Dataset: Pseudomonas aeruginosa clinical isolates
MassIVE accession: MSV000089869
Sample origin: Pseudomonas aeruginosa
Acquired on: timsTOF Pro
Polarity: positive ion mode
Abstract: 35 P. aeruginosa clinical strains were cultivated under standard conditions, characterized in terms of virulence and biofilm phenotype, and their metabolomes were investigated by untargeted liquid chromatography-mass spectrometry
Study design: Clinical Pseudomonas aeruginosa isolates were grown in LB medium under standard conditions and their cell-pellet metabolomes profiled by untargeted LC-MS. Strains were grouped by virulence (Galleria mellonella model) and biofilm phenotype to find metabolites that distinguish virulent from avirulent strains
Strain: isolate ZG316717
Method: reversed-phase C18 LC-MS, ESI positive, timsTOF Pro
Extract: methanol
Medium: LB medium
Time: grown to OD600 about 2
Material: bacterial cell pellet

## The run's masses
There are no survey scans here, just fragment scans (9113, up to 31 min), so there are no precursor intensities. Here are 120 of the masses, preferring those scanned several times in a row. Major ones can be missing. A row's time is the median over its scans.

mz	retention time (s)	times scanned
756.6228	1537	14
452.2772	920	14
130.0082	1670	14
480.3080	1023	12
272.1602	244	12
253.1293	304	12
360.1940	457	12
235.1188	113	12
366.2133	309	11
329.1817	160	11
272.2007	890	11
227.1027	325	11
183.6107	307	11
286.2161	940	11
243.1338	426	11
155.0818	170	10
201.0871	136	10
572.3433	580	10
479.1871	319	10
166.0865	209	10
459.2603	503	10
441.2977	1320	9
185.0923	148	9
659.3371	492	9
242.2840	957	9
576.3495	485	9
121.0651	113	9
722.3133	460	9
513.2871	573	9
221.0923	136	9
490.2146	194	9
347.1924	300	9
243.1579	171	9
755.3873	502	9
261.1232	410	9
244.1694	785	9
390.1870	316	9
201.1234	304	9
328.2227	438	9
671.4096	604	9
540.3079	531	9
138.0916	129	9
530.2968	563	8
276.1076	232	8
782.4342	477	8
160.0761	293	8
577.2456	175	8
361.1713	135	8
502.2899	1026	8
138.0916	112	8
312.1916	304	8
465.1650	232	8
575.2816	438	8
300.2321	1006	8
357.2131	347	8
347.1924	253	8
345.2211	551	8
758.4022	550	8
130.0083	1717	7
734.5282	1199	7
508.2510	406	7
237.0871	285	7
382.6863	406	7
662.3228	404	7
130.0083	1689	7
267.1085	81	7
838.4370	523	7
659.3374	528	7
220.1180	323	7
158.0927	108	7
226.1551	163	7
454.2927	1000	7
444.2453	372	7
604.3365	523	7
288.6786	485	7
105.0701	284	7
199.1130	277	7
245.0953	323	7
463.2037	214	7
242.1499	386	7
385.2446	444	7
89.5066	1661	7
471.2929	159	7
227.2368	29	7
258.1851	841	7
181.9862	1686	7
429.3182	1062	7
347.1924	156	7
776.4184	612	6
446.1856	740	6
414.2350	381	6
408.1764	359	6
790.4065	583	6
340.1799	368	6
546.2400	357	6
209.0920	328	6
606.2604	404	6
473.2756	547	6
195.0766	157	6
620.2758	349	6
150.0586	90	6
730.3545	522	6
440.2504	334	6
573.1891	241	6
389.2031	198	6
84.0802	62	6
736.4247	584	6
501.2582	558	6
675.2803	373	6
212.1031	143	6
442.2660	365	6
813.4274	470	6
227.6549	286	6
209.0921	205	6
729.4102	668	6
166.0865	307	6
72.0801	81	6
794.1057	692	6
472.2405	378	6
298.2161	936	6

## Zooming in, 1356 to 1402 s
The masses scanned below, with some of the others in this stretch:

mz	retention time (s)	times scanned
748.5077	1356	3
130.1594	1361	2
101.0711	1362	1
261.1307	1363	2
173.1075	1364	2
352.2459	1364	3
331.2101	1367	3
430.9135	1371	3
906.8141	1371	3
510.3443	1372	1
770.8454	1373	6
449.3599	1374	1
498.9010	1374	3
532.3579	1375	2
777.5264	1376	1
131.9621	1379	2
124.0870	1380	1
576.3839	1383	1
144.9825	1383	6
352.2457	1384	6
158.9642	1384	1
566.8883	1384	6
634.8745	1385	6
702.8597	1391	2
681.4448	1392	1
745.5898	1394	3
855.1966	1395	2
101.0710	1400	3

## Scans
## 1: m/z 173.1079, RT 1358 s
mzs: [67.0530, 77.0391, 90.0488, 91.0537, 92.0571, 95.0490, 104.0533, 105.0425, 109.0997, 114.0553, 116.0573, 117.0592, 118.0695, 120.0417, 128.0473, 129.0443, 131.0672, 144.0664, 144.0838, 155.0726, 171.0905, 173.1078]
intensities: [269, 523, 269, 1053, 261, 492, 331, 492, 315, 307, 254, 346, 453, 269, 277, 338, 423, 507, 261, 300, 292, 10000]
Best ion formula, uncertain: C11H13N2+.

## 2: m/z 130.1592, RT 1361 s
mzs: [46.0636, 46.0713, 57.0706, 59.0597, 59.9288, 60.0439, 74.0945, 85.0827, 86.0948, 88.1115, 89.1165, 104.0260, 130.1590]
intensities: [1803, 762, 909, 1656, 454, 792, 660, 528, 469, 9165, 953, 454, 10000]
Composition C8H20N+; not identified further. Likely class: Organonitrogen compounds.
Peaks:
  57.0706: C4H9+ loss of C4H11N
  88.1115: C5H14N+ loss of C3H6
  130.1590: precursor

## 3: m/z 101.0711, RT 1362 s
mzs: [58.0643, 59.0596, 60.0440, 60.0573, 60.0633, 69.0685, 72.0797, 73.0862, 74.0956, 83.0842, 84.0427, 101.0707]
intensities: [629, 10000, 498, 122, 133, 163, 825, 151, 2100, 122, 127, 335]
C4H9N2O+; most likely C4H8N2O as [M+H]+. No structure assigned. Likely class: Carboxylic acids and derivatives.
Peaks:
  58.0643: C3H8N+ loss of HNCO
  59.0596: C2H7N2+ loss of C2H2O
  60.0440: C2H6NO+ loss of C2H3N
  101.0707: precursor
Ranked candidates for C4H8N2O [M+H]+:
  20% CC(=O)N(C)C=N (in silico)
  80% other

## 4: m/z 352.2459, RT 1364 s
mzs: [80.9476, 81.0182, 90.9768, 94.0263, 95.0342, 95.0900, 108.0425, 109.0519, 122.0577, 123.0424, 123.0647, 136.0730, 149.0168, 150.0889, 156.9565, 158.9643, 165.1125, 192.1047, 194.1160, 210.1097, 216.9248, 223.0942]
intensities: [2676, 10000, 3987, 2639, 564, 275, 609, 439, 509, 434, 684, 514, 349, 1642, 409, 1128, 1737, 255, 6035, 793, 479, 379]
C18H35NNaO4+; most likely C18H35NO4 as [M+Na]+. No structure assigned.
Peaks:
  94.0263: C3H5NNaO+
  95.0342: C2H7O4+
  108.0425: C4H7NNaO+
  122.0577: C5H9NNaO+
  123.0424: C5H8NaO2+
  123.0647: C4H11O4+
  136.0730: C6H11NNaO+
  150.0889: C7H13NNaO+
  165.1125: C7H17O4+
  194.1160: C9H17NNaO2+
  210.1097: C9H17NNaO3+
Ranked candidates for C18H35NO4 [M+Na]+:
  18% CCCCCCCCC1OOC(CCCCCCCC(N)=O)O1 (in silico)
  82% other

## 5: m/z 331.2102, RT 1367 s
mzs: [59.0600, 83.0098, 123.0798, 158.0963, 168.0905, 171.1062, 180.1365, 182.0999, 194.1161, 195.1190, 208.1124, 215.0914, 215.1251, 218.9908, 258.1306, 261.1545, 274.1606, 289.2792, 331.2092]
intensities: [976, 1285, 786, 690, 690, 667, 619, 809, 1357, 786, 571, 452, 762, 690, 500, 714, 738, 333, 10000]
By mass alone: 59.0600 C2H7N2+.

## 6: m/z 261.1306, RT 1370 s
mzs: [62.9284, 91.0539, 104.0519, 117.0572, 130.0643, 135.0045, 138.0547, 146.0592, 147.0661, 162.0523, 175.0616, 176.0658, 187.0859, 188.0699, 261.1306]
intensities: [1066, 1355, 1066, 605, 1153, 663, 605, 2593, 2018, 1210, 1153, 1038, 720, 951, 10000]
By mass alone: 91.0539 C7H7+.

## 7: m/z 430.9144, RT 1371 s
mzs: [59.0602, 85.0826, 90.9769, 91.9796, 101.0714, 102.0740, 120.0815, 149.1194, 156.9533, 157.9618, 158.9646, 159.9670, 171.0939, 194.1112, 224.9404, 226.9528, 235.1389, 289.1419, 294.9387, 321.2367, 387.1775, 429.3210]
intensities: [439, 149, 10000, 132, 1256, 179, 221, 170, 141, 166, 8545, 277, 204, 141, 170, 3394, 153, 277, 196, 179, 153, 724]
Likely salt cluster ion.

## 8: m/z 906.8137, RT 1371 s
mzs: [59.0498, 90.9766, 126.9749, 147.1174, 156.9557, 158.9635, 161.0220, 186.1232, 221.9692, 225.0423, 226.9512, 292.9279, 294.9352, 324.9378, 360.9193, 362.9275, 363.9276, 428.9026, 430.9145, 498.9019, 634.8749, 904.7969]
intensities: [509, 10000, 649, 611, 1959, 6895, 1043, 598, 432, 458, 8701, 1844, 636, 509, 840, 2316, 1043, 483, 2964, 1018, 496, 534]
By mass alone: 147.1174 C11H15+, 59.0498 C3H7O+.

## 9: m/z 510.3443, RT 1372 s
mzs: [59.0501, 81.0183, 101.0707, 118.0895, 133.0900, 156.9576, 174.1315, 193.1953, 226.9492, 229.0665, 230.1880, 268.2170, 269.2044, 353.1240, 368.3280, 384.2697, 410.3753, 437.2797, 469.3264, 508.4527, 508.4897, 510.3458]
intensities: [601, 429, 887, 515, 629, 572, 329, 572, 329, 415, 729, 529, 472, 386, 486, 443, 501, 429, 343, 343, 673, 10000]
By mass alone: 101.0707 C4H9N2O+, 59.0501 C3H7O+.

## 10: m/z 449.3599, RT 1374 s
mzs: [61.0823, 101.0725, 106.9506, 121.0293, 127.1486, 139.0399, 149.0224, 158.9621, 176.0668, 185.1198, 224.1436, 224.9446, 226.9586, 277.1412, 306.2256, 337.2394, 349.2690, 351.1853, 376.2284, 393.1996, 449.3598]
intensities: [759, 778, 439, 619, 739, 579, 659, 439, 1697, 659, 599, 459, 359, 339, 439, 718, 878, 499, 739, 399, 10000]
By mass alone: 139.0399 C7H7O3+, 127.1486 C9H19+.

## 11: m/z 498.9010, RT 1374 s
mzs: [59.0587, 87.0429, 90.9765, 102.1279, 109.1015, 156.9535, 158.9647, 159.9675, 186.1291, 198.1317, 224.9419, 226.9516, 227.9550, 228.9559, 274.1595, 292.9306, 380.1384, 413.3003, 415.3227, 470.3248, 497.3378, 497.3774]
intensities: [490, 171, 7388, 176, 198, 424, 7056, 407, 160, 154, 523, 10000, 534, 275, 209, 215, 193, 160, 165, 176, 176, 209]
Likely salt cluster ion.

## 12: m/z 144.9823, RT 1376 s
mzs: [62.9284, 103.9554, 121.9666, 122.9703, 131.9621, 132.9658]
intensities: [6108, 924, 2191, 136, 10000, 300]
Likely inorganic or metal-containing ion.

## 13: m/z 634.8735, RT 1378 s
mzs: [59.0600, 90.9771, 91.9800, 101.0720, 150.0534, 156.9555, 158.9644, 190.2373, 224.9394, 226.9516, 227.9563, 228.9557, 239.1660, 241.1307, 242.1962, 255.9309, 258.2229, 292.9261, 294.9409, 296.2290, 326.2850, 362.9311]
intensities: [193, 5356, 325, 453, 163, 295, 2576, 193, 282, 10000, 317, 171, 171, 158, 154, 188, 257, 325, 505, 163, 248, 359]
Likely salt cluster ion.

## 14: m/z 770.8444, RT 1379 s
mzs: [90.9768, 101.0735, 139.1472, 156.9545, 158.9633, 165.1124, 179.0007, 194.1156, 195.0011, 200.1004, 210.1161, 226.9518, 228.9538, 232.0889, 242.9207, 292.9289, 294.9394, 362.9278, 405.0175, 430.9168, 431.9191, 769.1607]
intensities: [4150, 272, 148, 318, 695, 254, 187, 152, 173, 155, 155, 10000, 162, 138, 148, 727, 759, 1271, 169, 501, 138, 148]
Likely salt cluster ion: C8H15O23P2Na10+.

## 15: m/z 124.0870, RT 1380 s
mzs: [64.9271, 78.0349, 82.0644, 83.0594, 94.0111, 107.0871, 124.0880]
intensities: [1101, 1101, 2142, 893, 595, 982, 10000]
Best ion formula, uncertain: C6H10N3+.

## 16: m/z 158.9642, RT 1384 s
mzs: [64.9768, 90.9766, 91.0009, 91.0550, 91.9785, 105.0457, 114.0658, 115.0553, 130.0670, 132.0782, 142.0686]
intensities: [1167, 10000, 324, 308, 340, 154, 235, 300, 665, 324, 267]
Likely salt cluster ion.

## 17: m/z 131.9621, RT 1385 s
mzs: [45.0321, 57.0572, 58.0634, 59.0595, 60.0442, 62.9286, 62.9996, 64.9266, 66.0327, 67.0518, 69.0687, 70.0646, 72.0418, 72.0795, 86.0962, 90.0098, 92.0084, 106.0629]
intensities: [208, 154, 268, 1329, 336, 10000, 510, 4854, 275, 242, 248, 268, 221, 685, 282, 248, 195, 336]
Likely inorganic or metal-containing ion.

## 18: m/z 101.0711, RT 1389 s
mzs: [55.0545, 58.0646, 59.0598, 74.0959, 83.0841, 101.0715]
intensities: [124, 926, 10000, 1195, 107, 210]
C4H9N2O+; most likely C4H8N2O as [M+H]+. No structure assigned.
Peaks:
  58.0646: C3H8N+ loss of HNCO
  59.0598: C2H7N2+ loss of C2H2O
  101.0715: precursor
Ranked candidates for C4H8N2O [M+H]+:
  20% N-(1-aminoethylidene)acetamide, CC(=O)N=C(C)N
  5% N-(methyliminomethyl)acetamide, CN=CNC(C)=O
  75% other

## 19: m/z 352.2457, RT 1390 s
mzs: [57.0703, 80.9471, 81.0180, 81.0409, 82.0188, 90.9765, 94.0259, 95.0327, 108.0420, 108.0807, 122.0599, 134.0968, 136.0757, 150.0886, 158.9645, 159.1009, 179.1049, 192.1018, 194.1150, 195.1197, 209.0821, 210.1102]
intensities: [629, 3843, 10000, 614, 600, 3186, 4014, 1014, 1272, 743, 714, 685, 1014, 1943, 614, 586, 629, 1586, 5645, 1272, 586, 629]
C18H35NNaO4+; most likely C18H35NO4 as [M+Na]+. No structure assigned.
Peaks:
  57.0703: C4H9+
  94.0259: C3H5NNaO+
  108.0420: C4H7NNaO+
  108.0807: C7H10N+
  122.0599: C7H8NO+
  134.0968: C9H12N+
  136.0757: C8H10NO+
  150.0886: C7H13NNaO+
  159.1009: C8H15O3+
  179.1049: C9H16NaO2+
  194.1150: C9H17NNaO2+
  210.1102: C9H17NNaO3+
Ranked candidates for C18H35NO4 [M+Na]+:
  18% CCCCCCCCC1OOC(CCCCCCCC(N)=O)O1 (in silico)
  82% other

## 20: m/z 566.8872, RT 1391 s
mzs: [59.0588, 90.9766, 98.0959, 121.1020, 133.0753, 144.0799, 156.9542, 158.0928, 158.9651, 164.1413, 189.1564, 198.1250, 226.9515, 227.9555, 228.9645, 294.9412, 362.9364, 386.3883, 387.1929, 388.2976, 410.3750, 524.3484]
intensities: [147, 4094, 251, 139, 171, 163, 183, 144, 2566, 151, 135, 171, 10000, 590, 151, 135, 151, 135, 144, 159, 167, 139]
Likely salt cluster ion.

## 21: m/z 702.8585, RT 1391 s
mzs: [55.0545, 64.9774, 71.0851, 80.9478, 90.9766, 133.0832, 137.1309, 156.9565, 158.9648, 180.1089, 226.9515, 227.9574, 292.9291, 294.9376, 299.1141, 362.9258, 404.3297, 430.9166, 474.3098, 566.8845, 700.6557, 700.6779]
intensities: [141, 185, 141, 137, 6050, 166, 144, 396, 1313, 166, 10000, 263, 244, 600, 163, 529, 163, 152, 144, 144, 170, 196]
Likely salt cluster ion. A better scan would help confirm this.

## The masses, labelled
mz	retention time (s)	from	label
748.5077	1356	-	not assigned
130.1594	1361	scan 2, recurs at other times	C8H20N+ (perhaps background, or a peak's tail)
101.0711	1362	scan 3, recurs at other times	probably C4H8N2O [M+H]+ (perhaps background, or a peak's tail)
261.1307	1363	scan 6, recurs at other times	not assigned (perhaps background, or a peak's tail)
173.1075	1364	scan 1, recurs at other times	tentatively C11H13N2+ (perhaps background, or a peak's tail)
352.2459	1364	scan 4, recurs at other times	probably C18H35NO4 [M+Na]+ (perhaps background, or a peak's tail)
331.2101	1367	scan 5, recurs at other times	not assigned (perhaps background, or a peak's tail)
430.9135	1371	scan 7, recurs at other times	probably a salt cluster ion (perhaps background, or a peak's tail)
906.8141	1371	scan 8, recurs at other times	not assigned (perhaps background, or a peak's tail)
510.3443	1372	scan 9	not assigned
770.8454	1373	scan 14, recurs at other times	probably a salt cluster ion (perhaps background, or a peak's tail)
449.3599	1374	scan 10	not assigned
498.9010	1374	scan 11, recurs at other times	probably a salt cluster ion (perhaps background, or a peak's tail)
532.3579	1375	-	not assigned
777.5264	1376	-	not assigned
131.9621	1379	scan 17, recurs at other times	probably an inorganic or metal-containing ion (perhaps background, or a peak's tail)
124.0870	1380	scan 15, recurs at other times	tentatively C6H10N3+ (perhaps background, or a peak's tail)
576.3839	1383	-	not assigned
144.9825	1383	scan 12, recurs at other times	probably an inorganic or metal-containing ion (perhaps background, or a peak's tail)
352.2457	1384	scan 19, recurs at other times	probably C18H35NO4 [M+Na]+ (perhaps background, or a peak's tail)
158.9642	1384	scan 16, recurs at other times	probably a salt cluster ion (perhaps background, or a peak's tail)
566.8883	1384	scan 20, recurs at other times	probably a salt cluster ion (perhaps background, or a peak's tail)
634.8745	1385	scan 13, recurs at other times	probably a salt cluster ion (perhaps background, or a peak's tail)
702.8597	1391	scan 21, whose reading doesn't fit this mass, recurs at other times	not assigned (perhaps background, or a peak's tail)
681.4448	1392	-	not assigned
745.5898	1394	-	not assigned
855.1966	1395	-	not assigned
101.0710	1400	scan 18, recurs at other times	probably C4H8N2O [M+H]+ (perhaps background, or a peak's tail)